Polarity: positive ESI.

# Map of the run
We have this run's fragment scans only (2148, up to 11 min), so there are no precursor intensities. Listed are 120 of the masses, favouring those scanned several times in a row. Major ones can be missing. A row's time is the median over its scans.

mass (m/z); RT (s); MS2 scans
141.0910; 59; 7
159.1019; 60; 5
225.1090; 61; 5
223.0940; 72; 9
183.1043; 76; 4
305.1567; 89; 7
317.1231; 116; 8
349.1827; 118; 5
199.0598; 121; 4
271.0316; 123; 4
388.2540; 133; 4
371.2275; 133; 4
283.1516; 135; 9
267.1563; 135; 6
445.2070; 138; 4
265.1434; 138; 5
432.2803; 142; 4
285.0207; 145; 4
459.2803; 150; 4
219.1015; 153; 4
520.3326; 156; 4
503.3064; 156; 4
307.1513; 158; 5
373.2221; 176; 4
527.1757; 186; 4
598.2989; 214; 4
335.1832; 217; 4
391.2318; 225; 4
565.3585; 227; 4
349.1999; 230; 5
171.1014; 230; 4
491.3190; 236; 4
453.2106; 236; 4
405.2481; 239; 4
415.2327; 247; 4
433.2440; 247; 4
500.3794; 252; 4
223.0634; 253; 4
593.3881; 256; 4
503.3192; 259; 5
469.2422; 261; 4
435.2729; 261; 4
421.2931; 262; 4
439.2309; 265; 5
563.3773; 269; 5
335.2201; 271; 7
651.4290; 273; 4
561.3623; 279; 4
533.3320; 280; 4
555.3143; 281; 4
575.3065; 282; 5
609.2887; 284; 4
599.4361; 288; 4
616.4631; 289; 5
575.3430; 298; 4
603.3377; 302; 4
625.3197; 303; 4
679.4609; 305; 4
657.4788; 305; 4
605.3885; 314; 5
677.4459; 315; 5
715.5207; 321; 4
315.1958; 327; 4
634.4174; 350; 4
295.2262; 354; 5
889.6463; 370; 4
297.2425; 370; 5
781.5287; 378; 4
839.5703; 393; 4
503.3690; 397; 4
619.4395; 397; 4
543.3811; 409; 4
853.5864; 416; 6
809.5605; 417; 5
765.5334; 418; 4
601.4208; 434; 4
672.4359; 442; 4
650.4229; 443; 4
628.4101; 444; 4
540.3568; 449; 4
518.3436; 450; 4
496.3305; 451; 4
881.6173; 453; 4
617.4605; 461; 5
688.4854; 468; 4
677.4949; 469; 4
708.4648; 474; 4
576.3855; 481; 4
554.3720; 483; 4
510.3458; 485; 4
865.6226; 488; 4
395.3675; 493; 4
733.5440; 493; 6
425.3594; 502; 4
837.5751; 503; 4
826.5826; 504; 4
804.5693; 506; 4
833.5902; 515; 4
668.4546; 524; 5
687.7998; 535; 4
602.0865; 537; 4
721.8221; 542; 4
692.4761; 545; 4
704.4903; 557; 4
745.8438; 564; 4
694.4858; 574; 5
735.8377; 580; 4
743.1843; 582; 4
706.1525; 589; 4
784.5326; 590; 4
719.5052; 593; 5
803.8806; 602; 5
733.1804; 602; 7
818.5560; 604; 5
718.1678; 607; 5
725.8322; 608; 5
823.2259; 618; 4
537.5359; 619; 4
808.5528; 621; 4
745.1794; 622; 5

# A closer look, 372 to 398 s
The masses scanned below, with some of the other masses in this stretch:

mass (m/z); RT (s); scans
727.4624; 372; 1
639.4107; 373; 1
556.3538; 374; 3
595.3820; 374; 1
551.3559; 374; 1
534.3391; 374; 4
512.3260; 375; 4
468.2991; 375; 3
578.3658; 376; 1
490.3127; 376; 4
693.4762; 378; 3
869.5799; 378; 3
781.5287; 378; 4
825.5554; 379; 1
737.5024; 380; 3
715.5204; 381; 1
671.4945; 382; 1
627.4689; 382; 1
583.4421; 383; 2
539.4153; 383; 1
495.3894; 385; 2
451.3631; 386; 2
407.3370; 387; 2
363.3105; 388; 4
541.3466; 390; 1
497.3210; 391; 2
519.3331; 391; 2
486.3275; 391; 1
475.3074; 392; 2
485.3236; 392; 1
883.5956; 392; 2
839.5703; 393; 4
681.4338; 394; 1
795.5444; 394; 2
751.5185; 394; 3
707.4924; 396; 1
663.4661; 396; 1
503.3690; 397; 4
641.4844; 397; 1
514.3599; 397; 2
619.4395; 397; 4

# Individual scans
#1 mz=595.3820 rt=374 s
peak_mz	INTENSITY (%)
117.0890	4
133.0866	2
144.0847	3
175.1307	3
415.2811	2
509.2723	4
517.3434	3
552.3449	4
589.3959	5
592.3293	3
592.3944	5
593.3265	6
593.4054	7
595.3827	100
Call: Ion formula probably C33H55O9+. This scan alone may not settle the call.

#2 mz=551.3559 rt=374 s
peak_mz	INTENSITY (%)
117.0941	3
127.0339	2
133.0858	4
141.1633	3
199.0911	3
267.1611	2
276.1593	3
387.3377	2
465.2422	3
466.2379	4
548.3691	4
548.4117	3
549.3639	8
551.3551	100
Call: Ion formula probably C29H52NaO8+. This ion alone may not settle the call.

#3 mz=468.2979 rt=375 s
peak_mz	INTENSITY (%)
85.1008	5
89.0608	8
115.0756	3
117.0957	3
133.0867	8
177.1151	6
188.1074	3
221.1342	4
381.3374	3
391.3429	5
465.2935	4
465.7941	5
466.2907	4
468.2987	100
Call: Low-mass fragments fit 115.0756 C6H11O2+, 85.1008 C6H13+.

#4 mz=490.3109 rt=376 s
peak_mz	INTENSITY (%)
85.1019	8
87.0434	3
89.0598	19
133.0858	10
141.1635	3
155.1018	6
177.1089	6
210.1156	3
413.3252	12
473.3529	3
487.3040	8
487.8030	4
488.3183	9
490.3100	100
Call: Low-mass fragments fit 141.1635 C10H21+, 133.0858 C6H13O3+, 89.0598 C4H9O2+, 87.0434 C4H7O2+. Possible markers: 133.0858 (polyethylene glycol unit), 89.0598 (polyethylene glycol unit).

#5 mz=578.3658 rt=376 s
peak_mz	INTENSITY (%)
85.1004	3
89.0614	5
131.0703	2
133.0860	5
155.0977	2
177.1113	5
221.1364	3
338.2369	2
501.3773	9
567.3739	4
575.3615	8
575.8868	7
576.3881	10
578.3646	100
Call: Low-mass fragments fit 133.0860 C6H13O3+, 131.0703 C6H11O3+, 85.1004 C6H13+. Possible markers: 133.0860 (polyethylene glycol unit).

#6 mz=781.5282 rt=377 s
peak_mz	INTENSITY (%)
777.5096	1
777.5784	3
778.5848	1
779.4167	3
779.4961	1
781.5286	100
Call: Ion formula probably C38H78NaO14+. This ion alone may not settle the call.

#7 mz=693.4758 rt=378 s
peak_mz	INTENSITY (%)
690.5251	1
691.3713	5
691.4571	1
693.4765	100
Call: Composition C34H70NaO12+; not identified further. This ion alone may not settle the call.

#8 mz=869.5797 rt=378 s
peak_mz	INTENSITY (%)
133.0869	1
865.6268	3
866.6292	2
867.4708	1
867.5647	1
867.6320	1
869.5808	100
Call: Ion formula probably C42H86NaO16+. This ion alone may not settle the call.

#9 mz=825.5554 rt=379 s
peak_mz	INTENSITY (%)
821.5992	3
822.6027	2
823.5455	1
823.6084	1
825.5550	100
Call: Ion formula probably C40H82NaO15+. This ion alone may not settle the call.

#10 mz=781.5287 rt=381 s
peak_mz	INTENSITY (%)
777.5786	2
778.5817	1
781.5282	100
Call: Ion formula probably C38H78NaO14+. This ion alone may not settle the call.

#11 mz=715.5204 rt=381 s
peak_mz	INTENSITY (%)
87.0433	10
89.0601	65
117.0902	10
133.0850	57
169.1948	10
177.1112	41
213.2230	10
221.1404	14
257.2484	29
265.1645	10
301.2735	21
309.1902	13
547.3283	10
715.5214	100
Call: C36H75O13+; most likely C36H74O13 as [M+H]+. No structure assigned. Estimated probability 0.95.
Fragment ions:
- 715.5214 C36H75O13+ precursor
- 309.1902 C14H29O7+
- 301.2735 C18H37O3+
- 265.1645 C12H25O6+
- 177.1112 C8H17O4+
- 169.1948 C12H25+
- 133.0850 C6H13O3+
- 117.0902 C6H13O2+
- 89.0601 C4H9O2+
- 87.0433 C4H7O2+

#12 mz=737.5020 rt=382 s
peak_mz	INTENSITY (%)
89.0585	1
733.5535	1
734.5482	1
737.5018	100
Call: Appears at about the same time as scan 11, and the two masses fit one molecule, C36H74O13, as [M+H]+ there and [M+Na]+ here. That would make the ion C36H74NaO13+.

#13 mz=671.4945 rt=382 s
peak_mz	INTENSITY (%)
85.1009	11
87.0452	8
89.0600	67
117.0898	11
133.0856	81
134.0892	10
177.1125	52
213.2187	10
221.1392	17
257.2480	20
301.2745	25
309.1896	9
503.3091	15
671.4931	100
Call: C34H71O12+; most likely C34H70O12 as [M+H]+. No structure assigned. Estimated probability 0.96.
Structure candidates for C34H70O12 [M+H]+, most likely first:
- 45% CCCCCCCCCCCCOCCOCCOCCOCCOCCOCCOCCOCCOCCOCCOCCO
- 55% not listed
Fragment ions:
- 671.4931 C34H71O12+ precursor
- 309.1896 C14H29O7+
- 301.2745 C18H37O3+
- 257.2480 C16H33O2+
- 177.1125 C8H17O4+
- 133.0856 C6H13O3+
- 117.0898 C6H13O2+
- 89.0600 C4H9O2+
- 85.1009 C6H13+

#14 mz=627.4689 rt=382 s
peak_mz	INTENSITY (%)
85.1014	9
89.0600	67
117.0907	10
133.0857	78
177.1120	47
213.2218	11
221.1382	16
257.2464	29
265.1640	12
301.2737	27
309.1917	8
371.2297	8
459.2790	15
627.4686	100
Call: C32H67O11+; most likely C32H66O11 as [M+H]+. No structure assigned. Estimated probability 0.98.
Structure candidates for C32H66O11 [M+H]+, most likely first:
- 46% CCCCCCCCCCCCOCCOCCOCCOCCOCCOCCOCCOCCOCCOCCO
- 54% not listed
Fragment ions:
- 627.4686 C32H67O11+ precursor
- 459.2790 C20H43O11+
- 309.1917 C14H29O7+
- 301.2737 C18H37O3+
- 265.1640 C12H25O6+
- 257.2464 C16H33O2+
- 221.1382 C10H21O5+
- 213.2218 C14H29O+
- 177.1120 C8H17O4+
- 133.0857 C6H13O3+
- 117.0907 C6H13O2+
- 89.0600 C4H9O2+
- 85.1014 C6H13+

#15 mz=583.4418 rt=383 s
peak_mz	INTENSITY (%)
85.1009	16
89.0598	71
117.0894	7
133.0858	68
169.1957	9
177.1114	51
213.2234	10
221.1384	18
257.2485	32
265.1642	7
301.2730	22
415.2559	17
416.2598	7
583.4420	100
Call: [M+H]+ of C30H62O10; a weak lead is Polidocanol, CCCCCCCCCCCCOCCOCCOCCOCCOCCOCCOCCOCCOCCO or something close to it. Estimated probability 0.58. Likely class: Organooxygen compounds.
Fragment ions:
- 583.4420 C30H63O10+ precursor
- 301.2730 C18H37O3+
- 265.1642 C12H25O6+
- 221.1384 C10H21O5+
- 177.1114 C8H17O4+
- 169.1957 C12H25+
- 133.0858 C6H13O3+
- 89.0598 C4H9O2+
- 85.1009 C6H13+

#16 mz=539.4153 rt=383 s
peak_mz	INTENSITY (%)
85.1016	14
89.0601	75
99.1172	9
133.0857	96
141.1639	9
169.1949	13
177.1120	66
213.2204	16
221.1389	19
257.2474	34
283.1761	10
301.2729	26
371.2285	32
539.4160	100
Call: [M+H]+ of C28H58O9; a weak lead is Octaethylene glycol monododecyl ether, CCCCCCCCCCCCOCCOCCOCCOCCOCCOCCOCCOCCO or something close to it. Estimated probability 0.51.
Fragment ions:
- 539.4160 C28H59O9+ precursor
- 371.2285 C16H35O9+
- 301.2729 C18H37O3+
- 257.2474 C16H33O2+
- 221.1389 C10H21O5+
- 213.2204 C14H29O+
- 177.1120 C8H17O4+
- 169.1949 C12H25+
- 141.1639 C10H21+
- 133.0857 C6H13O3+
- 99.1172 C7H15+
- 89.0601 C4H9O2+
- 85.1016 C6H13+

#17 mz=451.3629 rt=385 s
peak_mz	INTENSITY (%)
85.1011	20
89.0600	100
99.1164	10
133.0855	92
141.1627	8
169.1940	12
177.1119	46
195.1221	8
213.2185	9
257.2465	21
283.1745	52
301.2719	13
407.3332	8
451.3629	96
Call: [M+H]+ of C24H50O7; a weak lead is Hexaethylene glycol monododecyl ether, CCCCCCCCCCCCOCCOCCOCCOCCOCCOCCO or something close to it. Estimated probability 0.54.
Fragment ions:
- 451.3629 C24H51O7+ precursor
- 301.2719 C18H37O3+
- 283.1745 C12H27O7+
- 257.2465 C16H33O2+
- 195.1221 C8H19O5+
- 169.1940 C12H25+
- 141.1627 C10H21+
- 99.1164 C7H15+
- 85.1011 C6H13+

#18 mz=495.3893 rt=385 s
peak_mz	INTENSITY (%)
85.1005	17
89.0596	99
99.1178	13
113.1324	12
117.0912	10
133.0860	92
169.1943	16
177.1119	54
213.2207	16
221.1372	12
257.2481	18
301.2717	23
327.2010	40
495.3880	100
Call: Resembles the [M+H]+ spectrum of Laureth-5 (CCCCCCCCCCCCOCCOCCOCCOCCOCCO, m/z 407.3367); the precursor differs by +C4H8O2. (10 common, 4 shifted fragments) Likely C26H54O8, observed as [M+H]+. The link is tentative.
Fragment ions:
- 495.3880 C26H55O8+ precursor
- 327.2010 C14H31O8+
- 257.2481 C16H33O2+
- 221.1372 C10H21O5+
- 177.1119 C8H17O4+
- 169.1943 C12H25+
- 133.0860 C6H13O3+
- 117.0912 C6H13O2+
- 113.1324 C8H17+
- 89.0596 C4H9O2+
- 85.1005 C6H13+

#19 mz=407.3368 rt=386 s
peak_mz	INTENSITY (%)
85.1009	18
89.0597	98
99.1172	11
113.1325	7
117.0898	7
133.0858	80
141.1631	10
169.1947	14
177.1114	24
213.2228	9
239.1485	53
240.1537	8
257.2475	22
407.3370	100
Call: Tentative: Laureth-5 (C22H46O6, [M+H]+), CCCCCCCCCCCCOCCOCCOCCOCCOCCO, or a close isomer. Chain isomers are possible.
Fragment ions:
- 407.3370 C22H47O6+ precursor
- 239.1485 C10H23O6+
- 169.1947 C12H25+
- 113.1325 C8H17+
- 99.1172 C7H15+
- 85.1009 C6H13+

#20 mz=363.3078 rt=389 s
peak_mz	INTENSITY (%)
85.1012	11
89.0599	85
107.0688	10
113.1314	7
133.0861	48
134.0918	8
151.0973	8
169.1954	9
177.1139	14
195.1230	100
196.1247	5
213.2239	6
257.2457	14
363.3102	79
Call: Low-mass fragments fit 169.1954 C12H25+, 133.0861 C6H13O3+, 89.0599 C4H9O2+, 85.1012 C6H13+. Possible markers: 133.0861 (polyethylene glycol unit), 89.0599 (polyethylene glycol unit).

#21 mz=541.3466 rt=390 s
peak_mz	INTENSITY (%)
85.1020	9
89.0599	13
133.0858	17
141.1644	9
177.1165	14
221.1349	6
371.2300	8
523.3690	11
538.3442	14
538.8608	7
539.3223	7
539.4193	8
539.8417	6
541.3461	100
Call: Low-mass fragments fit 133.0858 C6H13O3+, 89.0599 C4H9O2+. Possible markers: 133.0858 (polyethylene glycol unit), 89.0599 (polyethylene glycol unit).

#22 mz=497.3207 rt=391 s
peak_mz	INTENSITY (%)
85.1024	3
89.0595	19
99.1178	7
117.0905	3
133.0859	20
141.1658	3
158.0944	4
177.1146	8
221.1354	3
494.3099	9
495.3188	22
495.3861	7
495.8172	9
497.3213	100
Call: Low-mass fragments fit 133.0859 C6H13O3+, 89.0595 C4H9O2+. Possible markers: 133.0859 (polyethylene glycol unit), 89.0595 (polyethylene glycol unit).

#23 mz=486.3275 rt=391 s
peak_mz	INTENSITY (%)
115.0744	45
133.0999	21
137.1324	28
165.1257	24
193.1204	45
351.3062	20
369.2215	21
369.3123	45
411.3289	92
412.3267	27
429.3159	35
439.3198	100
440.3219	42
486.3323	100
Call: Ion formula probably C30H45O5+. What was isolated is the M+1 isotope of that ion.

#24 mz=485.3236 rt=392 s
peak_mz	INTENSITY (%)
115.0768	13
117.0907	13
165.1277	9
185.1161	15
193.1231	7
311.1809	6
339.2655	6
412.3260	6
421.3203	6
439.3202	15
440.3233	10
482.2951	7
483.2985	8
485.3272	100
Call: Composition C30H45O5+; not identified further. This scan alone may not settle the call.

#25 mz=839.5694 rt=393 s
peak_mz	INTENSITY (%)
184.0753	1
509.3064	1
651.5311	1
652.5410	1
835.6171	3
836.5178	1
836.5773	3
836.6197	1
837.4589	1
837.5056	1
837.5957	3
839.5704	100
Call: Ion formula probably C41H84NaO15+. This ion alone may not settle the call.

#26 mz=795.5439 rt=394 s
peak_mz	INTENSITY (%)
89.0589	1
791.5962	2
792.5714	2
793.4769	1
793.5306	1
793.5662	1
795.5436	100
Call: Ion formula probably C39H80NaO14+. This ion alone may not settle the call.

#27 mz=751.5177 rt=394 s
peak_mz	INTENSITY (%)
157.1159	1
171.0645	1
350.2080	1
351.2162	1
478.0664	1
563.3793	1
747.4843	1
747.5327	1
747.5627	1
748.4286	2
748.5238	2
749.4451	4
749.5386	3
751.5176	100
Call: Ion formula probably C37H76NaO13+. This ion alone may not settle the call.

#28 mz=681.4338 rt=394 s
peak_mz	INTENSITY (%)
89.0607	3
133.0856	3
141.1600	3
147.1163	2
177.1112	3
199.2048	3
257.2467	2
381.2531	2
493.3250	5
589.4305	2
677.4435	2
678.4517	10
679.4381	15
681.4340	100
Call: Low-mass fragments fit 147.1163 C11H15+, 133.0856 C6H13O3+. Possible markers: 133.0856 (polyethylene glycol unit).

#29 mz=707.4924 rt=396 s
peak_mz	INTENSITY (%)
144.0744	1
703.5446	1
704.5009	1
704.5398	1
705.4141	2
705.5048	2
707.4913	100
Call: Ion formula probably C35H72NaO12+. This ion alone may not settle the call.

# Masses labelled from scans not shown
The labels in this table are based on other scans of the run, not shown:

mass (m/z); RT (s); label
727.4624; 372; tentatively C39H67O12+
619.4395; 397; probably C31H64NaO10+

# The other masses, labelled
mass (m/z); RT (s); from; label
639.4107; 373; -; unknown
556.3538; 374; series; probably an ethoxylated polymer, in a series with steps of C2H4O
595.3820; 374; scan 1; tentatively C33H55O9+
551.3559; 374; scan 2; tentatively C29H52NaO8+
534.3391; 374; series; probably an ethoxylated polymer, in a series with steps of C2H4O
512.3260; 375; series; probably an ethoxylated polymer, in a series with steps of C2H4O
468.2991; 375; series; probably an ethoxylated polymer, in a series with steps of C2H4O
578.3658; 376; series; probably an ethoxylated polymer, in a series with steps of C2H4O
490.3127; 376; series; probably an ethoxylated polymer, in a series with steps of C2H4O
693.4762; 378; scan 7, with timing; probably [M+Na]+ of the molecule that gives 671.4945 (C34H70O12), in a PEG-type series, so probably a contaminant
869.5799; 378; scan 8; tentatively C42H86NaO16+, in a PEG-type series, so probably a contaminant
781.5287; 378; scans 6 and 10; tentatively C38H78NaO14+, in a PEG-type series, so probably a contaminant
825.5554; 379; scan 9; tentatively C40H82NaO15+, in a PEG-type series, so probably a contaminant
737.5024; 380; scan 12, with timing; probably [M+Na]+ of the molecule that gives 715.5204 (C36H74O13), in a PEG-type series, so probably a contaminant
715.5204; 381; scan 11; probably C36H74O13 [M+H]+, in a PEG-type series, so probably a contaminant
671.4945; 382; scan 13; probably C34H70O12 [M+H]+, in a PEG-type series, so probably a contaminant
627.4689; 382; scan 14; probably C32H66O11 [M+H]+, in a PEG-type series, so probably a contaminant
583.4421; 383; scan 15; tentatively Polidocanol or an isomer, C30H62O10 [M+H]+, usually a lab contaminant
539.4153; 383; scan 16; tentatively Octaethylene glycol monododecyl ether or an isomer, C28H58O9 [M+H]+, usually a lab contaminant
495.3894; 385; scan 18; probably C26H54O8 [M+H]+, in a PEG-type series, so probably a contaminant
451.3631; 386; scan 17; tentatively Hexaethylene glycol monododecyl ether or an isomer, C24H50O7 [M+H]+, usually a lab contaminant
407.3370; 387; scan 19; tentatively Laureth-5 or an isomer, C22H46O6 [M+H]+, usually a lab contaminant
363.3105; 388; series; probably an ethoxylated polymer, in a series with steps of C2H4O
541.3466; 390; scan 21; unknown
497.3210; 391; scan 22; unknown
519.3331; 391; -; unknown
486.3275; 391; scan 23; perhaps an isotope peak of C30H45O5+
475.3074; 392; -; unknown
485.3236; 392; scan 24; probably C30H45O5+
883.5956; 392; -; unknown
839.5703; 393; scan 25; tentatively C41H84NaO15+
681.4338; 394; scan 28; unknown
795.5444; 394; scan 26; tentatively C39H80NaO14+
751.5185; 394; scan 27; tentatively C37H76NaO13+
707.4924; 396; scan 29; tentatively C35H72NaO12+
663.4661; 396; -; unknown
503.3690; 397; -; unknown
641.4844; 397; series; probably an ethoxylated polymer, in a series with steps of C2H4O
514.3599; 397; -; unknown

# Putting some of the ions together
- At 381 s, 2 masses probably come from one molecule, C36H74O13, in a PEG-type series, so probably a contaminant: 715.5204 [M+H]+ and 737.5024 [M+Na]+.
- At 382 s, 2 masses probably come from one molecule, C34H70O12, in a PEG-type series, so probably a contaminant: 671.4945 [M+H]+ and 693.4762 [M+Na]+.